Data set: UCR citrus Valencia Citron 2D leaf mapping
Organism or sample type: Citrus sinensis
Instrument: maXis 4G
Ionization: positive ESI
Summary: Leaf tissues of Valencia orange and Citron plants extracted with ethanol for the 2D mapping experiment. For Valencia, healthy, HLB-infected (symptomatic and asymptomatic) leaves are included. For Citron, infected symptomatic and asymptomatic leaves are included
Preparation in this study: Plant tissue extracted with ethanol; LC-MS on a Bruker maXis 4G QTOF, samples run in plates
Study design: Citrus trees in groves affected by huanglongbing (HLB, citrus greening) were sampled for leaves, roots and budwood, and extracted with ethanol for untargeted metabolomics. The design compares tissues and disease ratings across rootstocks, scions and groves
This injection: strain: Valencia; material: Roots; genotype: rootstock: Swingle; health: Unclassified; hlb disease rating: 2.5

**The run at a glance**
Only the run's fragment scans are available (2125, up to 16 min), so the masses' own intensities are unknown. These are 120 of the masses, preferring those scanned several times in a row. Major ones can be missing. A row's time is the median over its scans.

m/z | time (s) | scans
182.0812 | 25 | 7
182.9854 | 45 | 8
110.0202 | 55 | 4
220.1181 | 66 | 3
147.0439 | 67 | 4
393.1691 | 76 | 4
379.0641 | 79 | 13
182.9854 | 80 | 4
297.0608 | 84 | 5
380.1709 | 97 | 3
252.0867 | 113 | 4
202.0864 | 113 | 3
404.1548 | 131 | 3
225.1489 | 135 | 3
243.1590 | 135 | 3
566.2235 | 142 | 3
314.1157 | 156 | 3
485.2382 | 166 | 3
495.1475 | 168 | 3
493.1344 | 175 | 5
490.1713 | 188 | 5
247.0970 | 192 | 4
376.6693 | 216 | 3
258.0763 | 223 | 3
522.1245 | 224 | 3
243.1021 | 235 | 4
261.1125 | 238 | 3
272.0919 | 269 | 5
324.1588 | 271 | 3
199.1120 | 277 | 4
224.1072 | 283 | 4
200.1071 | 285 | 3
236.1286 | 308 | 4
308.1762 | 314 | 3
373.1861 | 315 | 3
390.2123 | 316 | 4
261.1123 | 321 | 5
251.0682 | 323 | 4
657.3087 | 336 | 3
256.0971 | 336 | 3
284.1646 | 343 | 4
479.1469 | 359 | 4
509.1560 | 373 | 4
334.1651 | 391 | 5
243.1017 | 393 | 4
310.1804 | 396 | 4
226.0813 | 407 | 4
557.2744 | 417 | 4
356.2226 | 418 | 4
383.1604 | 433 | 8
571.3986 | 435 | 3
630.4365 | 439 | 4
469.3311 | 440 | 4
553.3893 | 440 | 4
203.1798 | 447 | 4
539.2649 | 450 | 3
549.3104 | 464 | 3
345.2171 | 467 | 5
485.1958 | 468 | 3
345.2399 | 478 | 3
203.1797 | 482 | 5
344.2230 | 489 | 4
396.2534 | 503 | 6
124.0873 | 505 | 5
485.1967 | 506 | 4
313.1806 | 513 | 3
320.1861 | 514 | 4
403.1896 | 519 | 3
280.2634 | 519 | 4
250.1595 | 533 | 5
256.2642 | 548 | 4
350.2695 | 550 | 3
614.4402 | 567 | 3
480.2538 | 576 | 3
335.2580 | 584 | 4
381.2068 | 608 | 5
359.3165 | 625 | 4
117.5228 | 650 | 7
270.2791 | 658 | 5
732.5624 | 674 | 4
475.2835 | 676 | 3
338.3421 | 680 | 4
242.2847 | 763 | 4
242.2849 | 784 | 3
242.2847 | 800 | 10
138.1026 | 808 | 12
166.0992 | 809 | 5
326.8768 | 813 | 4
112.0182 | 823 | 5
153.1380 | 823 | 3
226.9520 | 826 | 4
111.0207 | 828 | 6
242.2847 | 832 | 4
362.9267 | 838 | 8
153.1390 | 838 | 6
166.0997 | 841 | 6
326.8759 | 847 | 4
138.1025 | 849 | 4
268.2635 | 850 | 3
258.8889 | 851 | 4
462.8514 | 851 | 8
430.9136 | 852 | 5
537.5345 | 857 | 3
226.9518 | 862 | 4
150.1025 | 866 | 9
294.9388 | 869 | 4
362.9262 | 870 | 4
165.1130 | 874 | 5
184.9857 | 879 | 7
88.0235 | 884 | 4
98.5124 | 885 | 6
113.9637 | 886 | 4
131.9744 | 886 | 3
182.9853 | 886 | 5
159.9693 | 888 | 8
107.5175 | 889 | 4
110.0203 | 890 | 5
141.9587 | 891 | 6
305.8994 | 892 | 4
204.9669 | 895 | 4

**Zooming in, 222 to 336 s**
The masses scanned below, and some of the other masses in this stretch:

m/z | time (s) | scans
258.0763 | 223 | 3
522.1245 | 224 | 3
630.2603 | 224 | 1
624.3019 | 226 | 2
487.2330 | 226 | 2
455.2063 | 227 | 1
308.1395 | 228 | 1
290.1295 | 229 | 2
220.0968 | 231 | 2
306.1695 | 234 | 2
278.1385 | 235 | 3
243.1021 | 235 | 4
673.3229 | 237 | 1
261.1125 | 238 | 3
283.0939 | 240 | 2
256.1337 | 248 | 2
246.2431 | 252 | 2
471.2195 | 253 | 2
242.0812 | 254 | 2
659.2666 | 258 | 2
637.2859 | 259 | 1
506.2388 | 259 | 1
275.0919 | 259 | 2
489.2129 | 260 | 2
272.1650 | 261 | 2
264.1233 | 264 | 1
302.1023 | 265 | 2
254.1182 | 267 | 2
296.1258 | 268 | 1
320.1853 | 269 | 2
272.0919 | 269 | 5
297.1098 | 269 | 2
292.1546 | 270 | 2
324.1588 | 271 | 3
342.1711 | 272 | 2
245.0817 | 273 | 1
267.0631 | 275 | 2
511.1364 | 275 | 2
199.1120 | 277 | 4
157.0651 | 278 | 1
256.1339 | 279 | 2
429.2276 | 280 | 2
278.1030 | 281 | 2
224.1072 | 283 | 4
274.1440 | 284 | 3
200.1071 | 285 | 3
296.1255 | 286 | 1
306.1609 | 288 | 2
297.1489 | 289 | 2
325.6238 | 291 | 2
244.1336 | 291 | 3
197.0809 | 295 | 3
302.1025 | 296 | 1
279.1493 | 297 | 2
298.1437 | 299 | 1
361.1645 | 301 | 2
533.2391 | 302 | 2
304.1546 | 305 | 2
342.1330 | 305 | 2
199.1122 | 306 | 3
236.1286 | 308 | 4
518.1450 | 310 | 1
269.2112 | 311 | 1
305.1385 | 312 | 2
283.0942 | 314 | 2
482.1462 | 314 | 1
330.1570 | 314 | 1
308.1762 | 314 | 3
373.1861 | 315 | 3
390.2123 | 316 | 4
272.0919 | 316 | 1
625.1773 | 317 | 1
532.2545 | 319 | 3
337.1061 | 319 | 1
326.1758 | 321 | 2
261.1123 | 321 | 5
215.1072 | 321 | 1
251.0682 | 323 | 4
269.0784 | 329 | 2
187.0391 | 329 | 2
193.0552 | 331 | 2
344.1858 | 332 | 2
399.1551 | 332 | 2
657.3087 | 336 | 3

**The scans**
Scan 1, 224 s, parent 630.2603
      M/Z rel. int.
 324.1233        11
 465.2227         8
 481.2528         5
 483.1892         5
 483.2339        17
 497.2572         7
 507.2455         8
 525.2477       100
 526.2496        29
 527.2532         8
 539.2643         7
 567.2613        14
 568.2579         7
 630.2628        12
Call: Best ion formula, uncertain: C31H42NaO12+. What was isolated is the M+1 isotope of that ion. (p = 0.66)

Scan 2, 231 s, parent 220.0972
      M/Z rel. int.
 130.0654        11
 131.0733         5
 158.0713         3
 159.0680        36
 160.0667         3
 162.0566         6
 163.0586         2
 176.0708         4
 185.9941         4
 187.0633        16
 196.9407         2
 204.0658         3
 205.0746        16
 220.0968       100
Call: Ion formula C12H14NO3+; adduct and structure open. (p = 1.00).
Assigned peaks: 130.0654: C9H8N+ loss of C3H6O3 | 162.0566: C9H8NO2+ loss of C3H6O | 176.0708: C10H10NO2+ loss of C2H4O | 204.0658: C11H10NO3+ loss of CH4 | 220.0968: C12H14NO3+ (precursor)

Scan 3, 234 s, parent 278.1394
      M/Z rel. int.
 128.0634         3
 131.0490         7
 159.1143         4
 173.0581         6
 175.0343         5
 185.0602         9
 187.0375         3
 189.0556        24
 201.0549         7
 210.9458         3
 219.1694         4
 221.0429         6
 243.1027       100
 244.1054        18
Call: Likely formula C15H16O4 ([M+NH4]+, ion C15H20NO4+). (p = 0.96).
Assigned peaks: 131.0490: C9H7O+ | 185.0602: C12H9O2+ | 189.0556: C11H9O3+ loss of C4H11NO | 201.0549: C12H9O3+ | 243.1027: C15H15O3+ loss of H2O + NH3

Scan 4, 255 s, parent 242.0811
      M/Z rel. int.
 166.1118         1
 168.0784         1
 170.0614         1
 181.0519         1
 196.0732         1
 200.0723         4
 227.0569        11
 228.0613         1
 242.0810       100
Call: Likely formula C14H11NO3 ([M+H]+, ion C14H12NO3+). (p = 0.98).
Structure candidates for C14H11NO3 [M+H]+, most likely first: 49% 1,3-dihydroxy-N-methylacridone, Cn1c2ccccc2c(=O)c2c(O)cc(O)cc21 | 6% 3,8-dihydroxy-5-methylphenanthridin-6-one, Cn1c(=O)c2cc(O)ccc2c2ccc(O)cc21 | 5% 1,3-dihydroxy-8-methyl-10H-acridin-9-one, Cc1cccc2[nH]c3cc(O)cc(O)c3c(=O)c12 | 40% other
Assigned peaks: 170.0614: C11H8NO+ loss of C3H4O2 | 200.0723: C12H10NO2+ loss of C2H2O | 242.0810: C14H12NO3+ (precursor)

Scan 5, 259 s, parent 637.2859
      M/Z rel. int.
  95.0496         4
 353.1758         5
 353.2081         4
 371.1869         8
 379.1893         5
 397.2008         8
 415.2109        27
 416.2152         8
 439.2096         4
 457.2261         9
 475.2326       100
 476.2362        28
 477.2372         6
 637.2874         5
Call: Likely formula C32H44O13 ([M+H]+, ion C32H45O13+). (p = 0.92).
Assigned peaks: 95.0496: C6H7O+ | 353.1758: C22H25O4+ | 371.1869: C22H27O5+ | 379.1893: C24H27O4+ | 397.2008: C24H29O5+ | 415.2109: C24H31O6+ | 475.2326: C26H35O8+ | 637.2874: C32H45O13+ (precursor)

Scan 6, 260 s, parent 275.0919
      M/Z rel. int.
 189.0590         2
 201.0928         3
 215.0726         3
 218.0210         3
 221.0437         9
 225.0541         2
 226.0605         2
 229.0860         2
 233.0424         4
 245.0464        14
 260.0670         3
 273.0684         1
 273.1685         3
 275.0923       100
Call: Ion formula C15H15O5+; adduct and structure open. (p = 0.97).
Structure candidates for C15H14O5 [M+H]+, most likely first: 7% 6-hydroxy-5-methoxy-2,2-dimethylpyrano[3,2-g]chromen-8-one, COc1c2c(cc3oc(=O)cc(O)c13)OC(C)(C)C=C2 | 5% Ptaerochromenol, CC1(C)C=Cc2c(cc(O)c3c(=O)cc(CO)oc23)O1 | 4% Cc1cc2oc3c(C(C)C)c(O)c(O)cc3c2c(=O)o1 | 84% other
Assigned peaks: 201.0928: C13H13O2+ loss of C2H2O3 | 215.0726: C13H11O3+ loss of C2H4O2 | 221.0437: C11H9O5+ loss of C4H6 | 225.0541: C14H9O3+ | 229.0860: C14H13O3+ loss of CH2O2 | 245.0464: C13H9O5+ loss of C2H6 | 275.0923: C15H15O5+ (precursor)

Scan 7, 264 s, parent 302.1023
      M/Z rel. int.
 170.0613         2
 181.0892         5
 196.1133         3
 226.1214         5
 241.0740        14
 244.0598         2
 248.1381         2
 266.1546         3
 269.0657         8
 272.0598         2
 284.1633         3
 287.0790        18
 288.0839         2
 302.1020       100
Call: Likely formula C16H15NO5 ([M+H]+, ion C16H16NO5+). (p = 0.97).
Structure candidates for C16H15NO5 [M+H]+, most likely first: 4% Citpressine I, COc1cc(O)c2c(=O)c3ccc(O)c(OC)c3n(C)c2c1 | 3% 1,3-dihydroxy-2,4-dimethoxy-10-methylacridin-9-one, COc1c(O)c(OC)c2c(c1O)c(=O)c1ccccc1n2C | 3% grandisine I, COc1cc(O)c2c(=O)c3ccc(OC)c(O)c3n(C)c2c1 | 90% other
Assigned peaks: 170.0613: C11H8NO+ | 196.1133: C14H14N+ | 244.0598: C13H10NO4+ loss of C3H6O | 302.1020: C16H16NO5+ (precursor)

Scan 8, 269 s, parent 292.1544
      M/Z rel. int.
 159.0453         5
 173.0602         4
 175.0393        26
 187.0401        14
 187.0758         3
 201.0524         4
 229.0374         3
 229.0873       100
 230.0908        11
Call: Likely formula C16H18O4 ([M+NH4]+, ion C16H22NO4+). (p = 0.97). Class: Coumarins and derivatives.
Assigned peaks: 159.0453: C10H7O2+ | 175.0393: C10H7O3+ | 229.0873: C14H13O3+

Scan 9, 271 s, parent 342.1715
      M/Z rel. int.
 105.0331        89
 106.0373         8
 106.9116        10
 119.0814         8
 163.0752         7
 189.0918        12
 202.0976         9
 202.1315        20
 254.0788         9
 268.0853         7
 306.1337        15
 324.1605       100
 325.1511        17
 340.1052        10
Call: Ion formula C20H24NO4+; adduct and structure open. (p = 0.98).
Assigned peaks: 105.0331: C7H5O+ | 163.0752: C10H11O2+ | 189.0918: C12H13O2+ | 324.1605: C20H22NO3+ loss of H2O

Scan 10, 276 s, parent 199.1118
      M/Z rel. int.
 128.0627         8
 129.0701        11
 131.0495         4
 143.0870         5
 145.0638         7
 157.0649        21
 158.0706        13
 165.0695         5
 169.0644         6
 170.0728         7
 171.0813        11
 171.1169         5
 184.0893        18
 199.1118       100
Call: Ion formula C14H15O+; adduct and structure open. (p = 1.00).
Assigned peaks: 129.0701: C10H9+ loss of C4H6O | 131.0495: C9H7O+ loss of C5H8 | 143.0870: C11H11+ loss of C3H4O | 145.0638: C10H9O+ loss of C4H6 | 157.0649: C11H9O+ loss of C3H6 | 165.0695: C13H9+ | 169.0644: C12H9O+ loss of C2H6 | 171.0813: C12H11O+ loss of C2H4 | 171.1169: C13H15+ loss of CO | 199.1118: C14H15O+ (precursor)

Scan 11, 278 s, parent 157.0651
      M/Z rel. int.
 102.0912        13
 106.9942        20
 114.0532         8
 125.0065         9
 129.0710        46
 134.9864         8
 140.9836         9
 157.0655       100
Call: Likely formula C11H8O ([M+H]+, ion C11H9O+).

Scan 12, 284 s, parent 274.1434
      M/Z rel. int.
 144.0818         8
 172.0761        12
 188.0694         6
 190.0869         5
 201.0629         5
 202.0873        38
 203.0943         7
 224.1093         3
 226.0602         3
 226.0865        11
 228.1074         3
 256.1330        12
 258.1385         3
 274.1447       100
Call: Likely formula C16H19NO3 ([M+H]+, ion C16H20NO3+). (p = 0.86). Class: Quinolines and derivatives.
Structure candidates, most likely first: 14% COc1c(CC2OC2(C)C)c(=O)n(C)c2ccccc12 as [M+H]+ | 11% Edulinine, COc1c(CC(O)C(C)(C)O)c(=O)n(C)c2ccccc12 as [M+H-H2O]+ | 11% Orijanone, COc1c(CC(=O)C(C)C)c(=O)n(C)c2ccccc12 as [M+H]+ | 6% COc1c2c(nc3c(C)cccc13)OC(C(C)(C)O)C2 as [M+H]+ (in silico) | 58% other
Assigned peaks: 144.0818: C10H10N+ | 172.0761: C11H10NO+ | 188.0694: C11H10NO2+ loss of C5H10O | 190.0869: C11H12NO2+ loss of C5H8O | 202.0873: C12H12NO2+ loss of C4H8O | 224.1093: C15H14NO+ | 226.0865: C14H12NO2+ | 256.1330: C16H18NO2+ loss of H2O | 274.1447: C16H20NO3+ (precursor)

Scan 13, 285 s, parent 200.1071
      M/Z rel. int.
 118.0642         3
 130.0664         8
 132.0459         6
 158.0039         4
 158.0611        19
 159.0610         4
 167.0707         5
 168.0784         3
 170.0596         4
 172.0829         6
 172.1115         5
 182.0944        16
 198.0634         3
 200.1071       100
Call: Ion formula C13H14NO+; adduct and structure open. (p = 1.00).
Structure candidates for C13H13NO [M+H]+, most likely first: 17% 3-(3'-Methyl-2'-butenylidene)-2-indolinone, CC(C)=CC=C1C(=O)Nc2ccccc21 | 14% 2-(3-methylbut-2-enylidene)-1H-indol-3-one, CC(C)=CC=C1Nc2ccccc2C1=O | 6% 7,7-dimethyl-1H-pyrano[2,3-g]indole, CC1(C)C=Cc2c(ccc3cc[nH]c23)O1 | 63% other
Assigned peaks: 118.0642: C8H8N+ loss of C5H6O | 130.0664: C9H8N+ loss of C4H6O | 132.0459: C8H6NO+ loss of C5H8 | 158.0611: C10H8NO+ loss of C3H6 | 170.0596: C11H8NO+ loss of C2H6 | 172.1115: C12H14N+ loss of CO | 200.1071: C13H14NO+ (precursor)

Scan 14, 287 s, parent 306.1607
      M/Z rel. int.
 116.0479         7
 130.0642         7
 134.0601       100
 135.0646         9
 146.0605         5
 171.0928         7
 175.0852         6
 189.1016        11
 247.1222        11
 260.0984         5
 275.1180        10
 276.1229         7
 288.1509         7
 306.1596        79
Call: Likely formula C19H19N3O ([M+H]+, ion C19H20N3O+). (p = 0.98).
Assigned peaks: 130.0642: C9H8N+ | 134.0601: C8H8NO+ | 146.0605: C9H8NO+ | 171.0928: C11H11N2+ | 189.1016: C11H13N2O+ | 247.1222: C17H15N2+ loss of C2H5NO | 275.1180: C18H15N2O+ loss of CH5N | 288.1509: C19H18N3+ loss of H2O | 306.1596: C19H20N3O+ (precursor)

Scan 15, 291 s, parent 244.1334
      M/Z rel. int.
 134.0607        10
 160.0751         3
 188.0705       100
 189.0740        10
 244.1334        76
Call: Likely formula C15H17NO2 ([M+H]+, ion C15H18NO2+). (p = 0.99). Class: Quinolines and derivatives.
Structure candidates for C15H17NO2 [M+H]+, most likely first: 20% Cn1c(=O)c2c(c3ccccc31)OC(C)(C)CC2 | 80% other
Assigned peaks: 134.0607: C8H8NO+ | 188.0705: C11H10NO2+ loss of C4H8 | 244.1334: C15H18NO2+ (precursor)

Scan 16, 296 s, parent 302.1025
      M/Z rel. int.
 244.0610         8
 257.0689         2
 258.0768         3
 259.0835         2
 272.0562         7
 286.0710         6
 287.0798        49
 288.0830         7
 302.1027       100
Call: Likely formula C16H15NO5 ([M+H]+, ion C16H16NO5+). (p = 1.00). Class: Quinolines and derivatives.
Structure candidates for C16H15NO5 [M+H]+, most likely first: 32% Citpressine I, COc1cc(O)c2c(=O)c3ccc(O)c(OC)c3n(C)c2c1 | 9% grandisine I, COc1cc(O)c2c(=O)c3ccc(OC)c(O)c3n(C)c2c1 | 59% other
Assigned peaks: 244.0610: C13H10NO4+ loss of C3H6O | 258.0768: C14H12NO4+ loss of C2H4O | 272.0562: C14H10NO5+ loss of C2H6 | 286.0710: C15H12NO5+ loss of CH4 | 302.1027: C16H16NO5+ (precursor)

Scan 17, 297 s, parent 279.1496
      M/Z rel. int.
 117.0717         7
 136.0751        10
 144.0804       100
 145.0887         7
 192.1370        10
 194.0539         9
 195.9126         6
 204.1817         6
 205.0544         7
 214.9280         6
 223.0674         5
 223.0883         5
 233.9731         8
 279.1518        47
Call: Likely formula C18H18N2O ([M+H]+, ion C18H19N2O+). (p = 0.95).
Structure candidates for C18H18N2O [M+H]+, most likely first: 17% N-[2-(1H-indol-3-yl)ethyl]-2-phenylacetamide, O=C(Cc1ccccc1)NCCc1c[nH]c2ccccc12 | 83% other
Assigned peaks: 136.0751: C8H10NO+ | 144.0804: C10H10N+ | 223.0883: C14H11N2O+ loss of C4H8 | 279.1518: C18H19N2O+ (precursor)

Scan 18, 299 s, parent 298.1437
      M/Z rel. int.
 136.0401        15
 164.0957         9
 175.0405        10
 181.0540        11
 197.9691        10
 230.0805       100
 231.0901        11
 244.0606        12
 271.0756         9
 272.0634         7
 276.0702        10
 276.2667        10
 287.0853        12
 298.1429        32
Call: Likely formula C18H19NO3 ([M+H]+, ion C18H20NO3+). (p = 0.77).
Assigned peaks: 136.0401: C7H6NO2+ | 175.0405: C10H7O3+ | 230.0805: C13H12NO3+ loss of C5H8 | 298.1429: C18H20NO3+ (precursor)

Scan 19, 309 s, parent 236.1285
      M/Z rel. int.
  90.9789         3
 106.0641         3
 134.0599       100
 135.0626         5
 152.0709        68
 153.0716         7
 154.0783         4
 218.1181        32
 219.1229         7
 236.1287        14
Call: Likely formula C13H17NO3 ([M+H]+, ion C13H18NO3+). (p = 0.99). Class: Benzene and substituted derivatives.
Structure candidates for C13H17NO3 [M+H]+, most likely first: 8% 2-[methyl(pentanoyl)amino]benzoic acid, CCCCC(=O)N(C)c1ccccc1C(=O)O | 7% 2-[methyl(3-methylbutanoyl)amino]benzoic acid, CC(C)CC(=O)N(C)c1ccccc1C(=O)O | 85% other
Assigned peaks: 134.0599: C8H8NO+ | 152.0709: C8H10NO2+ loss of C5H8O | 218.1181: C13H16NO2+ loss of H2O | 236.1287: C13H18NO3+ (precursor)

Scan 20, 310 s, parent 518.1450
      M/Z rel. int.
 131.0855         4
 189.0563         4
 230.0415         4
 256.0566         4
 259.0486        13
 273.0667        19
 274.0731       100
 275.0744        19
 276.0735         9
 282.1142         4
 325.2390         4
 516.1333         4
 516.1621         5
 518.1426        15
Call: Likely formula C28H23NO9 ([M+H]+, ion C28H24NO9+). (p = 0.90).
Structure candidates for C28H23NO9 [M+H]+, most likely first: 24% COc1cc(O)c2c(=O)c3ccc(O)c(OC4c5c(ccc6ccc(=O)oc56)OC(C)(C)C4O)c3[nH]c2c1 | 3% Cn1c2cc(O)cc(O)c2c(=O)c2ccc(O)c(OC3c4c(ccc5ccc(=O)oc45)OC(C)(C)C3O)c21 (in silico) | 73% other
Assigned peaks: 274.0731: C14H12NO5+ | 276.0735: C10H14NO8+ | 518.1426: C28H24NO9+ (precursor)

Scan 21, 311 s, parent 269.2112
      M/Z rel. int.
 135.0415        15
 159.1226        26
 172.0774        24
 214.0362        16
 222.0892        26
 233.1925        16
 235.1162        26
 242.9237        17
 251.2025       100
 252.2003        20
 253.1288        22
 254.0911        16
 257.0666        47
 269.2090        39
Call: Best ion formula, uncertain: C16H29O3+. Some main peaks are unassigned, so the spectrum may be mixed.

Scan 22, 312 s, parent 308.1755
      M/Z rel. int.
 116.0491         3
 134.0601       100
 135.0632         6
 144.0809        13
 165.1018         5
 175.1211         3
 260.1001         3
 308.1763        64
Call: Likely Evodiamide, CNc1ccccc1C(=O)N(C)CCc1c[nH]c2ccccc12 (C19H21N3O, [M+H]+). (p = 0.74).
Structure candidates for C19H21N3O [M+H]+, most likely first: 74% Evodiamide, CNc1ccccc1C(=O)N(C)CCc1c[nH]c2ccccc12 | 26% other
Assigned peaks: 134.0601: C8H8NO+ from *C(=O)c1ccccc1NC | 144.0809: C10H10N+ from *CCc1c[nH]c2ccccc12 | 165.1018: C9H13N2O+ from *N(C)C(=O)c1ccccc1NC | 308.1763: C19H22N3O+ (precursor)

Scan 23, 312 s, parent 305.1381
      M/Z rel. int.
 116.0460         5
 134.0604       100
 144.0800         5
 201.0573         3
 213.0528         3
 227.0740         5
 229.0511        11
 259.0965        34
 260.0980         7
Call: Best ion formula, uncertain: C17H21O5+. Some main peaks are unassigned, so the spectrum may be mixed.

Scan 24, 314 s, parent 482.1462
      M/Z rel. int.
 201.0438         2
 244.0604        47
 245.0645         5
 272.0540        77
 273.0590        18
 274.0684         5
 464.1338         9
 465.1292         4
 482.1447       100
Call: Likely formula C25H23NO9 ([M+H]+, ion C25H24NO9+). (p = 0.94).
Assigned peaks: 244.0604: C13H10NO4+ | 272.0540: C14H10NO5+ | 464.1338: C25H22NO8+ loss of H2O | 482.1447: C25H24NO9+ (precursor)

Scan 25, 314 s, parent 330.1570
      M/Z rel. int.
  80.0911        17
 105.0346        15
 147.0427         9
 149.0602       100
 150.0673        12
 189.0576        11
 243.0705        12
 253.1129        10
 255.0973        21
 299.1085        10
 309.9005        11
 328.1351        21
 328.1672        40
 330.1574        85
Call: Appears at about the same time as scan 22, and together they fit one molecule, C19H21N3O, as [M+H]+ there and [M+Na]+ here. The ion is then C19H21N3NaO+.

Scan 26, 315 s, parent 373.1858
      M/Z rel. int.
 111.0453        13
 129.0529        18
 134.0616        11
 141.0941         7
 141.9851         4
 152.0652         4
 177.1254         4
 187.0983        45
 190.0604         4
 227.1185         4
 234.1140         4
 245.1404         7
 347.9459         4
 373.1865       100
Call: Ion formula C18H29O8+; adduct and structure open. This scan alone may not settle the call. (p = 0.94).
Assigned peaks: 111.0453: C6H7O2+ | 187.0983: C9H15O4+ | 245.1404: C12H21O5+ | 373.1865: C18H29O8+ (precursor)

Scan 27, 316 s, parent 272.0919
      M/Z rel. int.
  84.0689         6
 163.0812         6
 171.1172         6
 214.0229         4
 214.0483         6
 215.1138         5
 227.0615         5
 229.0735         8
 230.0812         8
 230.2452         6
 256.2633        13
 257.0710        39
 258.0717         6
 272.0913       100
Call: Best ion formula, uncertain: C15H14NO4+.

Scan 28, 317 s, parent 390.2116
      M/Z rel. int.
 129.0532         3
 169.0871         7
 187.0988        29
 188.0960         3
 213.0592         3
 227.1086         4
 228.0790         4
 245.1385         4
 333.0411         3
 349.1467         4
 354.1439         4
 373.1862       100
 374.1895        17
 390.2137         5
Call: Ion formula C18H32NO8+; adduct and structure open. (p = 0.99).
Assigned peaks: 169.0871: C9H13O3+ | 227.1086: C15H15O2+ | 373.1862: C18H29O8+ loss of NH3 | 390.2137: C18H32NO8+ (precursor)

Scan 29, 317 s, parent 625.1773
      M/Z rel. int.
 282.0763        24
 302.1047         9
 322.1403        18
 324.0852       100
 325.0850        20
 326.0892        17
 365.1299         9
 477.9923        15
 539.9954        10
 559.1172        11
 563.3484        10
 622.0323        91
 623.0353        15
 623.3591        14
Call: Ion formula C32H30N2NaO10+; adduct and structure open. This scan alone may not settle the call. (p = 0.96).
Assigned peaks: 302.1047: C16H16NO5+ | 322.1403: C18H21NNaO3+

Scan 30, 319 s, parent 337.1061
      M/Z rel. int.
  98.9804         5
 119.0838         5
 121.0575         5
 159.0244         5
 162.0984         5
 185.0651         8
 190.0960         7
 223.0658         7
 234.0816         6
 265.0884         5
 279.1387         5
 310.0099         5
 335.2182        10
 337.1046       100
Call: Best ion formula, uncertain: C18H18NaO5+. Another ion of the same compound would help confirm this.

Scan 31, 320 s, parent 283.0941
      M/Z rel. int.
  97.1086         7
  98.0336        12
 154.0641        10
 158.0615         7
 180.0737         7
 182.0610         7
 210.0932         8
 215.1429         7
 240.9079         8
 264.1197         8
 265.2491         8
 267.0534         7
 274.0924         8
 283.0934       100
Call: Ion formula C15H16NaO4+; adduct and structure open. Another ion of the same compound would help confirm this.

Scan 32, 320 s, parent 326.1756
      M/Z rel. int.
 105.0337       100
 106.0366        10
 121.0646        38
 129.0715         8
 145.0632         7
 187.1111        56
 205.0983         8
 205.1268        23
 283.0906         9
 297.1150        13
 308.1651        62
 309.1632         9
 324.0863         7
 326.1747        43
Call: Likely formula C20H23NO3 ([M+H]+, ion C20H24NO3+). (p = 0.90).
Assigned peaks: 105.0337: C7H5O+ | 121.0646: C8H9O+ | 129.0715: C10H9+ | 187.1111: C13H15O+ | 308.1651: C20H22NO2+ loss of H2O | 326.1747: C20H24NO3+ (precursor)

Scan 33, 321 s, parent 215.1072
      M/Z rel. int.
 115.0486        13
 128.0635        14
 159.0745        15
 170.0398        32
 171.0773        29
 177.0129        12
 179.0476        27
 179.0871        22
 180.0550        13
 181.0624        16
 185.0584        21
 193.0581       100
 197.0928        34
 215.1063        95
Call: Best ion formula, uncertain: C14H15O2+. This scan alone may not settle the call. Some main peaks are unassigned, so the spectrum may be mixed.

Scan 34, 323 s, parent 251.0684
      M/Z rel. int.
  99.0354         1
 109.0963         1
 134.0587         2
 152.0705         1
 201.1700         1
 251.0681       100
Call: Ion formula C14H12NaO3+; adduct and structure open. Another ion of the same compound would help confirm this.

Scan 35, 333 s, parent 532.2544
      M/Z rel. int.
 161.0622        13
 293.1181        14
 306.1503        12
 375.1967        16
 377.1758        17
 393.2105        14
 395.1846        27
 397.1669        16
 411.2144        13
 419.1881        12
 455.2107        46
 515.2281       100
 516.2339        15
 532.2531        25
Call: Best ion formula, uncertain: C28H38NO9+. (p = 0.60).
Structure candidates for C28H34O9 [M+NH4]+, most likely first: 29% CC(=O)OC1CC2C(C)(C)OC3CC(=O)OCC32C2CCC3(C)C(c4ccoc4)OC(=O)C4OC43C12C | 71% other
Assigned peaks: 293.1181: C19H17O3+ | 306.1503: C20H20NO2+ | 375.1967: C25H27O3+ | 393.2105: C18H33O9+ | 395.1846: C24H27O5+ | 397.1669: C23H25O6+ | 411.2144: C25H31O5+ | 419.1881: C26H27O5+ | 455.2107: C26H31O7+ loss of C2H7NO2 | 515.2281: C28H35O9+ loss of NH3 | 532.2531: C28H38NO9+ (precursor)

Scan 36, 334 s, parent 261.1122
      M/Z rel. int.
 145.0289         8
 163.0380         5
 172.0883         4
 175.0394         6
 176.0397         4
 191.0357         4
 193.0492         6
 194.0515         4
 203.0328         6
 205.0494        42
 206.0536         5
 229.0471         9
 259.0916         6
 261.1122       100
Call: Likely formula C15H16O4 ([M+H]+, ion C15H17O4+). (p = 0.81).
Structure candidates for C15H16O4 [M+H]+, most likely first: 9% 8-hydroxy-5-methoxy-3-(1-pentenyl)isocoumarin, CCCC=Cc1cc2c(OC)ccc(O)c2c(=O)o1 | 6% 5-hydroxy-7-methoxy-6-(3-methylbut-2-enyl)chromen-2-one, COc1cc2oc(=O)ccc2c(O)c1CC=C(C)C | 6% Kanzonol Q, COc1c2c(cc3oc(=O)ccc13)OC(C)(C)CC2 | 79% other
Assigned peaks: 145.0289: C9H5O2+ | 163.0380: C9H7O3+ loss of C6H10O | 175.0394: C10H7O3+ loss of C5H10O | 191.0357: C10H7O4+ loss of C5H10 | 193.0492: C10H9O4+ loss of C5H8 | 203.0328: C11H7O4+ loss of C4H10 | 205.0494: C11H9O4+ loss of C4H8 | 261.1122: C15H17O4+ (precursor)

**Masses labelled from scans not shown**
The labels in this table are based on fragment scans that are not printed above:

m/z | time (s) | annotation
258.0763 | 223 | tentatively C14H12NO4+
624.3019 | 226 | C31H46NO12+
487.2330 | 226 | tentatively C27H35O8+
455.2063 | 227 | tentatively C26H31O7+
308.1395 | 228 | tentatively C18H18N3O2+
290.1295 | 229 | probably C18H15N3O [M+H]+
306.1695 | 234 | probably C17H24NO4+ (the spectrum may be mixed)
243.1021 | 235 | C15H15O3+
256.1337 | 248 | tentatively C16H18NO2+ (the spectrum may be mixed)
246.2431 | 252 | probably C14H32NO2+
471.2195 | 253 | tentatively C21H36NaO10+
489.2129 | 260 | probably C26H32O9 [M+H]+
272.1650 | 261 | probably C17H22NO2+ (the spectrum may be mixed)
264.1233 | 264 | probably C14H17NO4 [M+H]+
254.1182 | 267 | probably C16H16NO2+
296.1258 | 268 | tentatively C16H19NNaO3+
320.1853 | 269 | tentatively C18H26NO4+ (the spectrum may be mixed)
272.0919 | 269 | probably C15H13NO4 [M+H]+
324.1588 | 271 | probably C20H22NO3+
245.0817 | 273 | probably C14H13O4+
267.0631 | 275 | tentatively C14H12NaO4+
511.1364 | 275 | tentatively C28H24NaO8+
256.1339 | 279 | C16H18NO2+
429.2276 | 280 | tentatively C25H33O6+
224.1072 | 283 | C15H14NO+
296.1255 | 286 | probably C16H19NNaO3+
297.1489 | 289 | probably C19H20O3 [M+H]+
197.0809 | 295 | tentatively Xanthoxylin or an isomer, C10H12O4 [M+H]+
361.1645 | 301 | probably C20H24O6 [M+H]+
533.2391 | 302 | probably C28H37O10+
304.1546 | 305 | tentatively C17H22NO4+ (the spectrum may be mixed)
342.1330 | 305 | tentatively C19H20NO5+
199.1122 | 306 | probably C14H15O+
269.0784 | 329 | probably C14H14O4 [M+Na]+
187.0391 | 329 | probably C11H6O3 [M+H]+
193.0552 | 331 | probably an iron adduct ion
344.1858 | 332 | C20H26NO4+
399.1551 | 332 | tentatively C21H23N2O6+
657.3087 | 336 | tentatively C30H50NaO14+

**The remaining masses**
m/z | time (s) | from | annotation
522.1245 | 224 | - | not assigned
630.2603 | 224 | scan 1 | perhaps an isotope peak of C31H42NaO12+
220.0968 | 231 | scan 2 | C12H14NO3+
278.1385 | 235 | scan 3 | probably C15H16O4 [M+NH4]+
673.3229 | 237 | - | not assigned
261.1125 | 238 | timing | probably [M+H]+ of the molecule that gives 278.1385 (C15H16O4)
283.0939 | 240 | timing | probably [M+Na]+ of the molecule that gives 278.1385 (C15H16O4)
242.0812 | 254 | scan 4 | probably C14H11NO3 [M+H]+
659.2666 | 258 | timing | probably [M+Na]+ of the molecule that gives 637.2859 (C32H44O13)
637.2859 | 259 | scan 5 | probably C32H44O13 [M+H]+
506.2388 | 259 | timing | probably [M+NH4]+ of the molecule that gives 489.2129 (C26H32O9)
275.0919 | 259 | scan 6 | C15H15O5+
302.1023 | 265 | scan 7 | probably C16H15NO5 [M+H]+
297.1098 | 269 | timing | probably [M+Na]+ of the molecule that gives 292.1546 (C16H18O4)
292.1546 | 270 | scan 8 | probably C16H18O4 [M+NH4]+
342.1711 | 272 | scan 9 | C20H24NO4+
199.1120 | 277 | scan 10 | C14H15O+
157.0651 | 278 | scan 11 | probably C11H8O [M+H]+
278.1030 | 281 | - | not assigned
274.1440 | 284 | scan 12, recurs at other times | probably C16H19NO3 [M+H]+ (perhaps background, or a peak's tail)
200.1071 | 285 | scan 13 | C13H14NO+
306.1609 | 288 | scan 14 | probably C19H19N3O [M+H]+
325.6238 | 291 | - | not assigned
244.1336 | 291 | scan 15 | probably C15H17NO2 [M+H]+
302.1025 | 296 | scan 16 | probably C16H15NO5 [M+H]+
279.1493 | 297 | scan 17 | probably C18H18N2O [M+H]+
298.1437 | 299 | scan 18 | probably C18H19NO3 [M+H]+
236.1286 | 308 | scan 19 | probably C13H17NO3 [M+H]+
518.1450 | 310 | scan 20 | probably C28H23NO9 [M+H]+
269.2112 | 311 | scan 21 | tentatively C16H29O3+ (the spectrum may be mixed)
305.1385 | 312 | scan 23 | tentatively C17H21O5+ (the spectrum may be mixed)
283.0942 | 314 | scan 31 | probably C15H16NaO4+
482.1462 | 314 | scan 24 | probably C25H23NO9 [M+H]+
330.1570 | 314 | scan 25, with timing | probably [M+Na]+ of the molecule that gives 308.1762 (likely Evodiamide)
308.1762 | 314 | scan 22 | likely Evodiamide, C19H21N3O [M+H]+
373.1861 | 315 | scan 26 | probably C18H29O8+
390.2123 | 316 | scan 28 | C18H32NO8+
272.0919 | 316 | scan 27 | tentatively C15H14NO4+
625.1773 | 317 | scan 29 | probably C32H30N2NaO10+
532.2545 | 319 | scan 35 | tentatively C28H38NO9+
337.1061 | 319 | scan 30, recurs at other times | tentatively C18H18NaO5+ (perhaps background, or a peak's tail)
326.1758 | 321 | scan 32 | probably C20H23NO3 [M+H]+
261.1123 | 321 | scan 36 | probably C15H16O4 [M+H]+
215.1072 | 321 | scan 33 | tentatively C14H15O2+ (the spectrum may be mixed)
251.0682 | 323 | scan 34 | probably C14H12NaO3+

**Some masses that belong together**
- At 235 s, 3 masses probably come from one molecule, C15H16O4: 278.1385 [M+NH4]+, 261.1125 [M+H]+ and 283.0939 [M+Na]+.
- At 259 s, 2 masses probably come from one molecule, C32H44O13: 637.2859 [M+H]+ and 659.2666 [M+Na]+.
- At 260 s, 2 masses probably come from one molecule, C26H32O9: 489.2129 [M+H]+ and 506.2388 [M+NH4]+.
- At 270 s, 2 masses probably come from one molecule, C16H18O4: 292.1546 [M+NH4]+ and 297.1098 [M+Na]+.
- At 314 s, 2 masses probably come from one molecule, likely Evodiamide (C19H21N3O): 308.1762 [M+H]+ and 330.1570 [M+Na]+.